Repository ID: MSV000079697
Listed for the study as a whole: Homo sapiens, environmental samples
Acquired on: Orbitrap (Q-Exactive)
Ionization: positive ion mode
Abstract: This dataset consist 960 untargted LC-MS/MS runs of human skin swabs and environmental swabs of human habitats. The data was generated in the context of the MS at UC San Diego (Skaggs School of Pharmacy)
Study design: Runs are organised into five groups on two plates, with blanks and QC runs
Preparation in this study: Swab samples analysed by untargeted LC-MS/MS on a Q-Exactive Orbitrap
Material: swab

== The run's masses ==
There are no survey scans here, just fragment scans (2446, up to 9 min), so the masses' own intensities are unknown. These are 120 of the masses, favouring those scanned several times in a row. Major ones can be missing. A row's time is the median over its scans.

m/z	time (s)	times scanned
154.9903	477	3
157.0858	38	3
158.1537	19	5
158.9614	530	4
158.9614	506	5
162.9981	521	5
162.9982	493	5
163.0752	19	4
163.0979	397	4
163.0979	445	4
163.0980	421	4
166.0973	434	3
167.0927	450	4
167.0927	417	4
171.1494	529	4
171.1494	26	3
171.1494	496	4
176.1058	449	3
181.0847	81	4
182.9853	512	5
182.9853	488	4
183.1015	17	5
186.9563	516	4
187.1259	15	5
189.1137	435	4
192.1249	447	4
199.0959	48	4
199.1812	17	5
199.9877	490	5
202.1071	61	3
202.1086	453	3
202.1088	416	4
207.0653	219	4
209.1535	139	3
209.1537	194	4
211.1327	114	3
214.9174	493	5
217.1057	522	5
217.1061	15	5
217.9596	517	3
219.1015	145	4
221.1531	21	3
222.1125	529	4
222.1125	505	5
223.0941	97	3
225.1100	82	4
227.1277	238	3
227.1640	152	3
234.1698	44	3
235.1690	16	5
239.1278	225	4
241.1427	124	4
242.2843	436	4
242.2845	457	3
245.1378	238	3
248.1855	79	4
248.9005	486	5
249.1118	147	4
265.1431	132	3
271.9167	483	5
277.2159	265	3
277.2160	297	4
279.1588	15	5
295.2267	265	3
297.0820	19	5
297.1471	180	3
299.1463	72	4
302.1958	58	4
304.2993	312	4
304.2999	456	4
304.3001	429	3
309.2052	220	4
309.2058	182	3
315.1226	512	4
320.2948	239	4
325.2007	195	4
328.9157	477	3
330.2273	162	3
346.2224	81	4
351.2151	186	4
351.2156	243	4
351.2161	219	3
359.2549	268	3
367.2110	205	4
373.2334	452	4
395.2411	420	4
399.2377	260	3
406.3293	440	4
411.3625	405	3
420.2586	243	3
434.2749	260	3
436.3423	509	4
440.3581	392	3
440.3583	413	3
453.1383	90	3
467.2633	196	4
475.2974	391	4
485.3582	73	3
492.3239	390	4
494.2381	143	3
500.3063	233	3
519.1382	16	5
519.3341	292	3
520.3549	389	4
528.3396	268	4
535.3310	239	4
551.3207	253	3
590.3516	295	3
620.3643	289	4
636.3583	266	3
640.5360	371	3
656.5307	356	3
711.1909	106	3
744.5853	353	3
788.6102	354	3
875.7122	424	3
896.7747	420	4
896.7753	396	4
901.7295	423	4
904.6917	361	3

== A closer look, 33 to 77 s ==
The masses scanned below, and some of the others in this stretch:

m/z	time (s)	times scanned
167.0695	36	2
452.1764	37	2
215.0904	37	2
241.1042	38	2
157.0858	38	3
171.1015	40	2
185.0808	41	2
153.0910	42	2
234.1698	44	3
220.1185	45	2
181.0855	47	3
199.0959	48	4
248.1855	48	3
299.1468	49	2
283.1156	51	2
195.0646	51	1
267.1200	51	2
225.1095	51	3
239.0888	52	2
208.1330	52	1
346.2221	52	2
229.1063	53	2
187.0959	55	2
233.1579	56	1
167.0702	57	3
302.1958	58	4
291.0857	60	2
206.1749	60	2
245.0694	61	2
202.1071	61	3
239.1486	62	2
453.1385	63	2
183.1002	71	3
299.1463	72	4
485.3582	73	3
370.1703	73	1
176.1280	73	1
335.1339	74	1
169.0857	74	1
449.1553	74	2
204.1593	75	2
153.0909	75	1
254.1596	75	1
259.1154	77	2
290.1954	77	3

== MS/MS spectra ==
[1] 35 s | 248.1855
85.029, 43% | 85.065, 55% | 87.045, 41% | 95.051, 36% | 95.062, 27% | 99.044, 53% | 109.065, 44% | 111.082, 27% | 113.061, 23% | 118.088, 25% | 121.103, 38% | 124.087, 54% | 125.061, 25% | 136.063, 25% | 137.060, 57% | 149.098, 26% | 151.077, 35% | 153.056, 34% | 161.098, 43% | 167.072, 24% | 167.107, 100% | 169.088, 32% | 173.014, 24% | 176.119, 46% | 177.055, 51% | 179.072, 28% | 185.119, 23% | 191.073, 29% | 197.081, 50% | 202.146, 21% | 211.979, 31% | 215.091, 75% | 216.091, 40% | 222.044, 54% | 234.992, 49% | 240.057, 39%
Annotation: Ion formula probably C12H26NO4+. Some main peaks are unassigned, so the spectrum may be mixed.

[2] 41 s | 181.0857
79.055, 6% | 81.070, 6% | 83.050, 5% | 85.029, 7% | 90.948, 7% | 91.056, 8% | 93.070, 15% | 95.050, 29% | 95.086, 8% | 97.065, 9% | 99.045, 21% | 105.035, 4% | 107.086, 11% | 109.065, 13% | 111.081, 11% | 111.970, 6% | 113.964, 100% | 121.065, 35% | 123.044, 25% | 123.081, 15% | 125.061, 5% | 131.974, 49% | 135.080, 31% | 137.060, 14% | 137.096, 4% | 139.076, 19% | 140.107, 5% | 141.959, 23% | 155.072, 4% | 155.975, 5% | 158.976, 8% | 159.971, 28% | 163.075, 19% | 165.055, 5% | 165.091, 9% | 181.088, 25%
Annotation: Ion formula probably C10H13O3+. (p = 0.67).
Peak formulas, by exact mass: 79.055: C6H7+; 81.070: C6H9+; 83.050: C5H7O+; 85.029: C4H5O2+; 93.070: C7H9+; 95.050: C6H7O+; 95.086: C7H11+; 97.065: C6H9O+; 99.045: C5H7O2+; 107.086: C8H11+; 109.065: C7H9O+; 111.081: C7H11O+; 121.065: C8H9O+; 123.044: C7H7O2+; 135.080: C9H11O+; 137.060: C8H9O2+; 137.096: C9H13O+; 139.076: C8H11O2+; 163.075: C10H11O2+; 165.055: C9H9O3+; 181.088: C10H13O3+ precursor

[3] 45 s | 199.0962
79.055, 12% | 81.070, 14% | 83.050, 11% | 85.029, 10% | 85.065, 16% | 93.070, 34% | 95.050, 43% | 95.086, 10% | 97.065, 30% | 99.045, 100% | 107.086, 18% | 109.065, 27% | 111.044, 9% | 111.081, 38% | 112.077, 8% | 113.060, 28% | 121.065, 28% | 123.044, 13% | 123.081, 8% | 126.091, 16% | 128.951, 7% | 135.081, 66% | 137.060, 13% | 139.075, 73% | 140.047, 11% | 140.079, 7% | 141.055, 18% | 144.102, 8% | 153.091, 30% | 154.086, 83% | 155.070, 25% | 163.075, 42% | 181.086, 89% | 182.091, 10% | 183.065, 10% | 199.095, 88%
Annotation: Precursor loses H2O to 181.086, 2 H2O to 163.075, C2H4O2 to 139.075, CH2O2 + H2O to 135.081. Fragments with one fitting formula: 155.070 C8H11O3+, 154.086 C8H12NO2+, 141.055 C7H9O3+, 135.081 C9H11O+, 126.091 C7H12NO+, 123.044 C7H7O2+, 121.065 C8H9O+, 113.060 C6H9O2+, 111.081 C7H11O+, 111.044 C6H7O2+, 109.065 C7H9O+, 107.086 C8H11+, 99.045 C5H7O2+, 97.065 C6H9O+, 95.086 C7H11+, 95.050 C6H7O+, 93.070 C7H9+, 85.065 C5H9O+, 85.029 C4H5O2+, 83.050 C5H7O+, 81.070 C6H9+, 79.055 C6H7+.

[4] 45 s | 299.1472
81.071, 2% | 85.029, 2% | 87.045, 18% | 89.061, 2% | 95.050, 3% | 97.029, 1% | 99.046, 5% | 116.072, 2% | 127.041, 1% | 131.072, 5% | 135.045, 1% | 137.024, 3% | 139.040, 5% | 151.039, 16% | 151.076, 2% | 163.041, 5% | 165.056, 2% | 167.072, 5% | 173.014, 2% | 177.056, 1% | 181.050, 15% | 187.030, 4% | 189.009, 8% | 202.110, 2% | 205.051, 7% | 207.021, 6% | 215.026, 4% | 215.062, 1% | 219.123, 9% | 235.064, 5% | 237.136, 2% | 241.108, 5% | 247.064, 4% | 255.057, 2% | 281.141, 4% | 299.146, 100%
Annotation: Ion formula probably C13H24NaO6+. A better scan would help confirm this.

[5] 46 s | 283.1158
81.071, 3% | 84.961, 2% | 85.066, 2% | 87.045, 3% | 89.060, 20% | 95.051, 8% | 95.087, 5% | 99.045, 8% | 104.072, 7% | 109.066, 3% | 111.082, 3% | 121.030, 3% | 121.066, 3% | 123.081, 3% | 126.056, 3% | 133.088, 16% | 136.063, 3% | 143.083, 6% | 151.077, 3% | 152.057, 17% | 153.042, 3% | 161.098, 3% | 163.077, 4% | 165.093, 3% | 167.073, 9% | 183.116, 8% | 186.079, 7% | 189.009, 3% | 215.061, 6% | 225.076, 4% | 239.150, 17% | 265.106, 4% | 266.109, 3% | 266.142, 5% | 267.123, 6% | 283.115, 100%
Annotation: Precursor loses H2O to 265.106.

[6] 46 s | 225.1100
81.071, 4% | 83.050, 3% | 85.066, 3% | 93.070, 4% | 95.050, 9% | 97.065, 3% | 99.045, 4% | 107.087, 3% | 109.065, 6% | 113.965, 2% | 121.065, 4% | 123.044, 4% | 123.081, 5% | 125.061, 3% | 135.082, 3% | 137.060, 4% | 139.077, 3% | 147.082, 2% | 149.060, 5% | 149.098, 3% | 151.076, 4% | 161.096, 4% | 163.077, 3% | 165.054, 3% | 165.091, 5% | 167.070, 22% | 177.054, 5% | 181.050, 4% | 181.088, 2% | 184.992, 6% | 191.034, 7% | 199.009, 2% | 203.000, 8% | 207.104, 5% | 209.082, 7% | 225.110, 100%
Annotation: Ion C10H18NaO4+, likely [M+Na]+ of C10H18O4; structure open.

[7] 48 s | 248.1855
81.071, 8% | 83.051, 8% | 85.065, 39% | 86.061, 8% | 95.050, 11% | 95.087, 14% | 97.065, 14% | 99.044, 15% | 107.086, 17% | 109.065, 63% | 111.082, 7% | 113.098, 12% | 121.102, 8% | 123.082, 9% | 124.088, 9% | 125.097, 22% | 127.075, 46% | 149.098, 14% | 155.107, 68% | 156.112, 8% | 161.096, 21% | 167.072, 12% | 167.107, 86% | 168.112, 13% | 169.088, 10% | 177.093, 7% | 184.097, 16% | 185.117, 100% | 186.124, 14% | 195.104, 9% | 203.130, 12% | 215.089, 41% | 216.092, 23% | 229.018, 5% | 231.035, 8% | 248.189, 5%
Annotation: Ion C12H26NO4+, likely [M+NH4]+ of C12H22O4; structure open. (p = 0.81).
Peak formulas, by exact mass: 85.065: C5H9O+; 97.065: C6H9O+; 99.044: C5H7O2+; 107.086: C8H11+; 109.065: C7H9O+; 125.097: C8H13O+; 127.075: C7H11O2+; 155.107: C9H15O2+; 167.107: C10H15O2+; 185.117: C10H17O3+

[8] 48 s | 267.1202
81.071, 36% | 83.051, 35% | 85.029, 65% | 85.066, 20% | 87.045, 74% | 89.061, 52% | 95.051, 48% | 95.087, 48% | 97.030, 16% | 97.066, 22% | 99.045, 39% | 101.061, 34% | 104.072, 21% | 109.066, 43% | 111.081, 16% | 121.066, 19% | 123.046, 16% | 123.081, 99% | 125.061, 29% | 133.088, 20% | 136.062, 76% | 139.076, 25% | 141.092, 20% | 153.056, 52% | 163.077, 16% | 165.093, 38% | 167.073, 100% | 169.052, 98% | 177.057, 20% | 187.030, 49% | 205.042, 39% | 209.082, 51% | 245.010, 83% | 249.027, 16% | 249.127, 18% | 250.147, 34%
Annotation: Fragments with one fitting formula: 139.076 C8H11O2+, 136.062 C5H6N5+, 87.045 C4H7O2+, 85.029 C4H5O2+. Commonly read as 136.062 (protonated adenine), though other structures fit.

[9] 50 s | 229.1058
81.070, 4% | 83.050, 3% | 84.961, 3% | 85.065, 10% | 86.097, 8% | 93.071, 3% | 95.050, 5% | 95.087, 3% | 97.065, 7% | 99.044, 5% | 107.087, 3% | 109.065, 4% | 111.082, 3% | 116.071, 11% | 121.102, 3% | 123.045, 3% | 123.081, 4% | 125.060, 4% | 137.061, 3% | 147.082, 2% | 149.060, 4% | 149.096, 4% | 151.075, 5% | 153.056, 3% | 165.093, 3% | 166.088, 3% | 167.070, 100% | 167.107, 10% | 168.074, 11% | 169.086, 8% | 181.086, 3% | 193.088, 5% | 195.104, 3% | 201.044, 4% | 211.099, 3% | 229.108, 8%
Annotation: Ion C11H17O5+, likely [M+H]+ of C11H16O5; structure open. (p = 0.93).
Peak formulas, by exact mass: 81.070: C6H9+; 85.065: C5H9O+; 95.050: C6H7O+; 97.065: C6H9O+; 99.044: C5H7O2+; 109.065: C7H9O+; 149.096: C10H13O+; 151.075: C9H11O2+; 167.070: C9H11O3+; 167.107: C10H15O2+; 169.086: C9H13O3+; 229.108: C11H17O5+ precursor

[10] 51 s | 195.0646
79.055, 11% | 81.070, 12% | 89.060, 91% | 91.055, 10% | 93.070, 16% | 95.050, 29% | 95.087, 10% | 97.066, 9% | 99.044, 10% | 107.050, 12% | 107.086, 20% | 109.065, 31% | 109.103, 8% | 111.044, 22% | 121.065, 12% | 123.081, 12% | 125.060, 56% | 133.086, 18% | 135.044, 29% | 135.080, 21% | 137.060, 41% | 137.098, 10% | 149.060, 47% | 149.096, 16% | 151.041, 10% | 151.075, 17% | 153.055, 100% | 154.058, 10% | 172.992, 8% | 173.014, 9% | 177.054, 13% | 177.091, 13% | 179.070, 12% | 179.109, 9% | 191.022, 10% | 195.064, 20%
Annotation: Ion C10H11O4+, likely [M+H]+ of C10H10O4; structure open. (p = 1.00).
Peak formulas, by exact mass: 79.055: C6H7+; 81.070: C6H9+; 91.055: C7H7+; 93.070: C7H9+; 95.050: C6H7O+; 99.044: C5H7O2+; 107.050: C7H7O+; 107.086: C8H11+; 109.065: C7H9O+; 111.044: C6H7O2+; 121.065: C8H9O+; 125.060: C7H9O2+; 135.044: C8H7O2+; 137.060: C8H9O2+; 149.060: C9H9O2+; 151.075: C9H11O2+; 153.055: C8H9O3+; 177.054: C10H9O3+; 195.064: C10H11O4+ precursor
Candidates for C10H10O4 [M+H]+, with the chance of each: Piperonyl acetate, CC(=O)OCc1ccc2c(c1)OCO2: 16%; [(3S)-6-hydroxy-2,3-dihydro-1-benzofuran-3-yl] acetate, CC(=O)OC1COc2cc(O)ccc21: 5%; 4-hydroxy-7-methoxy-3,4-dihydrochromen-2-one, COc1ccc2c(c1)OC(=O)CC2O: 3%; something else: 76%

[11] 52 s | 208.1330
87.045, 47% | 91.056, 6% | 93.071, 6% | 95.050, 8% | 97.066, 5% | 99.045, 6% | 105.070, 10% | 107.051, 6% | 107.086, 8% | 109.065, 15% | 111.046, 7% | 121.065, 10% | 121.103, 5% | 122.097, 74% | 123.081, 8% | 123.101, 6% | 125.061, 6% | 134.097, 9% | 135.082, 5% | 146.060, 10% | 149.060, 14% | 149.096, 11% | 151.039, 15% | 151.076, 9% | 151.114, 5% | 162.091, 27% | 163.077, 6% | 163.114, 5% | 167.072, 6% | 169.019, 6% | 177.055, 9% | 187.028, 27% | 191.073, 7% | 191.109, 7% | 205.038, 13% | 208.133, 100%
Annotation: Ion formula C12H18NO2+; adduct and structure open. (p = 0.99).
Peak formulas, by exact mass: 87.045: C4H7O2+; 95.050: C6H7O+; 105.070: C8H9+; 107.086: C8H11+; 109.065: C7H9O+; 121.065: C8H9O+; 122.097: C8H12N+; 134.097: C9H12N+; 146.060: C9H8NO+; 149.060: C9H9O2+; 149.096: C10H13O+; 151.076: C9H11O2+; 162.091: C10H12NO+; 208.133: C12H18NO2+ precursor

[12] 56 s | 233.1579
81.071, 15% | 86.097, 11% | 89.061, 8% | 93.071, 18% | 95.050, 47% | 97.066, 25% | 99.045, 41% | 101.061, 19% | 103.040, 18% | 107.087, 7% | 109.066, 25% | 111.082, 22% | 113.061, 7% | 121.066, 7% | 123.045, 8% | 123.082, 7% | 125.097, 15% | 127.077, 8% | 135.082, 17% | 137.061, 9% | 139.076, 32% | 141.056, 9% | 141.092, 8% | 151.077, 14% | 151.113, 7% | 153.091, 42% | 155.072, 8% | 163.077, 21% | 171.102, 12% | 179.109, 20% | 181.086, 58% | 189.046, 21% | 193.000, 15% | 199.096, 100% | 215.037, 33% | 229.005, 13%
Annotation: Not annotated.

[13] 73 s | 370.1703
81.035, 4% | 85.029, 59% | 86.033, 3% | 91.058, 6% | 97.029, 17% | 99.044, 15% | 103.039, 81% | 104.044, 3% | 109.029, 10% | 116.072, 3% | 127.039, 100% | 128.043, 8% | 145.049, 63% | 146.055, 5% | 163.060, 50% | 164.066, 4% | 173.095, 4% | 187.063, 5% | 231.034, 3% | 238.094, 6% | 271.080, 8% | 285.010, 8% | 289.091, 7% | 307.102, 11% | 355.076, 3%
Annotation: Ion C14H28NO10+, likely [M+NH4]+ of C14H24O10; structure open. (p = 0.99).
Peak formulas, by exact mass: 85.029: C4H5O2+; 97.029: C5H5O2+; 99.044: C5H7O2+; 103.039: C4H7O3+; 109.029: C6H5O2+; 127.039: C6H7O3+; 145.049: C6H9O4+; 163.060: C6H11O5+; 289.091: C12H17O8+; 307.102: C12H19O9+
Candidates for C14H24O10 [M+NH4]+, with the chance of each: CCOC1OC(COC(=O)CC(C)(O)CC(=O)O)C(O)C(O)C1O: 23%; CCOC1OC(CO)C(OC(=O)CC(C)(O)CC(=O)O)C(O)C1O: 7%; something else: 70%

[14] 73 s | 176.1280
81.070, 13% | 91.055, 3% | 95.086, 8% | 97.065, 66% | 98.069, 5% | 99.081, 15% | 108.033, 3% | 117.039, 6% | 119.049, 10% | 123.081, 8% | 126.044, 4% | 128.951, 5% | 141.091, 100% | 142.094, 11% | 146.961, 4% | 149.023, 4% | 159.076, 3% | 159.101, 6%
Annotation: Ion C8H18NO3+, likely [M+NH4]+ of C8H14O3; structure open. (p = 0.94).
Peak formulas, by exact mass: 81.070: C6H9+; 95.086: C7H11+; 97.065: C6H9O+; 99.081: C6H11O+; 141.091: C8H13O2+; 159.101: C8H15O3+
Candidates for C8H14O3 [M+NH4]+, with the chance of each: 5-ethyl-5-[(1R)-1-hydroxyethyl]oxolan-2-one, CCC1(C(C)O)CCC(=O)O1: 5%; 4-ethyl-5-oxohexanoic acid, CCC(CCC(=O)O)C(C)=O: 5%; 6-(1-hydroxyethyl)-5-methyloxan-2-one, CC(O)C1OC(=O)CCC1C: 4%; something else: 86%

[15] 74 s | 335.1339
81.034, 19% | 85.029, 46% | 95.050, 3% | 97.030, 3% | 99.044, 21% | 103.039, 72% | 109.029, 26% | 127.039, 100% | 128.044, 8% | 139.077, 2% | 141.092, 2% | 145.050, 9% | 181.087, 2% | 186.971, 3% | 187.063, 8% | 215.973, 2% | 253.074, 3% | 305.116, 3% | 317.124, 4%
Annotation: Elutes with scan 13, and the two masses fit one molecule, C14H24O10, as [M+NH4]+ there and [M+H-H2O]+ here. The ion is then C14H23O9+.
Peak formulas, by exact mass: 81.034: C5H5O+; 85.029: C4H5O2+; 99.044: C5H7O2+; 103.039: C4H7O3+; 109.029: C6H5O2+; 127.039: C6H7O3+; 145.050: C6H9O4+; 317.124: C14H21O8+

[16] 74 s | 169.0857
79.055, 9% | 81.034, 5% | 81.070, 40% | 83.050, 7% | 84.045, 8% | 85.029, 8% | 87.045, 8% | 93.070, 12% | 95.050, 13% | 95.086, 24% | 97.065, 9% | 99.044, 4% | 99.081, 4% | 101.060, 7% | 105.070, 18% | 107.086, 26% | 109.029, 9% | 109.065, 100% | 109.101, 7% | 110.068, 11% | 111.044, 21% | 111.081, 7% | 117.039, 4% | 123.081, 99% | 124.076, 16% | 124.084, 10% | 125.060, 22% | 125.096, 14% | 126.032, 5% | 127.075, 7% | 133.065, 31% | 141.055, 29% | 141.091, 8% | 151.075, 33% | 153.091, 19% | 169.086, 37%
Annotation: Ion formula C9H13O3+; adduct and structure open. (p = 1.00).
Peak formulas, by exact mass: 79.055: C6H7+; 81.034: C5H5O+; 81.070: C6H9+; 83.050: C5H7O+; 85.029: C4H5O2+; 87.045: C4H7O2+; 93.070: C7H9+; 95.050: C6H7O+; 95.086: C7H11+; 97.065: C6H9O+; 99.044: C5H7O2+; 99.081: C6H11O+; 101.060: C5H9O2+; 105.070: C8H9+; 107.086: C8H11+; 109.029: C6H5O2+; 109.065: C7H9O+; 111.044: C6H7O2+; 111.081: C7H11O+; 125.060: C7H9O2+; 125.096: C8H13O+; 127.075: C7H11O2+; 133.065: C9H9O+; 141.055: C7H9O3+; 141.091: C8H13O2+; 151.075: C9H11O2+; 169.086: C9H13O3+ precursor

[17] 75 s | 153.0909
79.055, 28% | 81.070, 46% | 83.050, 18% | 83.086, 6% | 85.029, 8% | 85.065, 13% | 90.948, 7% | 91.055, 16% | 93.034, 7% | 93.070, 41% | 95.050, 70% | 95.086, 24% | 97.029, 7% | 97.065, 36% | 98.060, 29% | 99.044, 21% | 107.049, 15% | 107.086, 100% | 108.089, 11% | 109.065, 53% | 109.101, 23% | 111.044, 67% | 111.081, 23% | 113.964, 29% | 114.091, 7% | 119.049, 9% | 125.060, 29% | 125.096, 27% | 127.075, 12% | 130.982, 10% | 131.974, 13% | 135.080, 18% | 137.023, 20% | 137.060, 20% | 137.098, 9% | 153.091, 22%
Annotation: Ion formula C9H13O2+; adduct and structure open. (p = 1.00).
Peak formulas, by exact mass: 79.055: C6H7+; 81.070: C6H9+; 83.050: C5H7O+; 83.086: C6H11+; 85.029: C4H5O2+; 85.065: C5H9O+; 91.055: C7H7+; 93.034: C6H5O+; 93.070: C7H9+; 95.050: C6H7O+; 95.086: C7H11+; 97.029: C5H5O2+; 97.065: C6H9O+; 99.044: C5H7O2+; 107.049: C7H7O+; 107.086: C8H11+; 109.065: C7H9O+; 109.101: C8H13+; 111.044: C6H7O2+; 111.081: C7H11O+; 119.049: C8H7O+; 125.060: C7H9O2+; 125.096: C8H13O+; 127.075: C7H11O2+; 135.080: C9H11O+; 137.060: C8H9O2+; 153.091: C9H13O2+ precursor

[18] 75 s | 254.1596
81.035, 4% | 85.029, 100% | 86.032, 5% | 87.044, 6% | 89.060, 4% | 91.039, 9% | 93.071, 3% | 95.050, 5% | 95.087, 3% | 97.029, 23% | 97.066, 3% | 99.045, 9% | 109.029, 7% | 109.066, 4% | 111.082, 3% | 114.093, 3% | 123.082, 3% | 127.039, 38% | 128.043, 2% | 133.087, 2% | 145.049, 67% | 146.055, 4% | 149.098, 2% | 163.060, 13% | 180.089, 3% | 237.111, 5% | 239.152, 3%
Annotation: Ion C10H24NO6+, likely [M+NH4]+ of C10H20O6; structure open. (p = 0.96).
Peak formulas, by exact mass: 85.029: C4H5O2+; 87.044: C4H7O2+; 89.060: C4H9O2+; 91.039: C3H7O3+; 95.050: C6H7O+; 97.029: C5H5O2+; 99.045: C5H7O2+; 109.029: C6H5O2+; 127.039: C6H7O3+
Candidates for C10H20O6 [M+NH4]+, with the chance of each: Butyl-a-glucopyranoside, CCCCOC1OC(CO)C(O)C(O)C1O: 29%; 2-butan-2-yloxy-6-(hydroxymethyl)oxane-3,4,5-triol, CCC(C)OC1OC(CO)C(O)C(O)C1O: 9%; 2-(hydroxymethyl)-6-(2-methylpropoxy)oxane-3,4,5-triol, CC(C)COC1OC(CO)C(O)C(O)C1O: 7%; n-butyl-beta-d-fructopyranoside, CCCCOC1(CO)OCC(O)C(O)C1O: 3%; something else: 52%

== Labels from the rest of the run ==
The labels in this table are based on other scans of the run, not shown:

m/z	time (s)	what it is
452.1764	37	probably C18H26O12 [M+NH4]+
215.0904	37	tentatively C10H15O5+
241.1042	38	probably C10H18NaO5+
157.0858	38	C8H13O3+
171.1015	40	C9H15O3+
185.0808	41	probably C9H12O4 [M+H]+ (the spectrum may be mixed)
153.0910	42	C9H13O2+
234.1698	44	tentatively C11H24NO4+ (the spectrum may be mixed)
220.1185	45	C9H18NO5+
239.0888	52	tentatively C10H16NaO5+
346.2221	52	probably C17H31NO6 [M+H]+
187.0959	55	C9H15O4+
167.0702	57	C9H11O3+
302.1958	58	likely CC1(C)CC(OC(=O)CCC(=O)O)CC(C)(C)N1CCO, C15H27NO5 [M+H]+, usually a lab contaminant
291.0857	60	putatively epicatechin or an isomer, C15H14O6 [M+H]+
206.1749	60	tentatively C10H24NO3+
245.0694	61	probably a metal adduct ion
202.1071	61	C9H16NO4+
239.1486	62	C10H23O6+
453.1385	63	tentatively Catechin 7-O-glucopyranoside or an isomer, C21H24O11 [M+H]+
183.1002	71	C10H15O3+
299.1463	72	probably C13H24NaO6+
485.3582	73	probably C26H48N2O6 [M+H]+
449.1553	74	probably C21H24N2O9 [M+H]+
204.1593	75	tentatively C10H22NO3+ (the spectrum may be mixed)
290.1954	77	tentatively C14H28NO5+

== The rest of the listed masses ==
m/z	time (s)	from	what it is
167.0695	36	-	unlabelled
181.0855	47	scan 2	tentatively C10H13O3+
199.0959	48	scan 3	unlabelled
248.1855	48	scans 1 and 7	probably C12H22O4 [M+NH4]+
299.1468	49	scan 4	tentatively C13H24NaO6+
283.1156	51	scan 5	unlabelled
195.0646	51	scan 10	probably C10H10O4 [M+H]+
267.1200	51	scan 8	unlabelled
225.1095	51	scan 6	probably C10H18O4 [M+Na]+
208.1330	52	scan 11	C12H18NO2+
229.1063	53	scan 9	probably C11H16O5 [M+H]+
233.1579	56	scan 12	unlabelled
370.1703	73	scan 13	probably C14H24O10 [M+NH4]+
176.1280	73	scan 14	probably C8H14O3 [M+NH4]+
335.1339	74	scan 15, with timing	probably [M+H-H2O]+ of the molecule that gives 370.1703 (C14H24O10)
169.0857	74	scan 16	C9H13O3+
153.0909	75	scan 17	C9H13O2+
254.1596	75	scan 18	probably C10H20O6 [M+NH4]+
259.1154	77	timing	probably [M+Na]+ of the molecule that gives 254.1596 (C10H20O6)

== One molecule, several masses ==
- At 73 s, 2 masses probably come from one molecule, C14H24O10: 370.1703 [M+NH4]+ and 335.1339 [M+H-H2O]+.
- At 75 s, 2 masses probably come from one molecule, C10H20O6: 254.1596 [M+NH4]+ and 259.1154 [M+Na]+.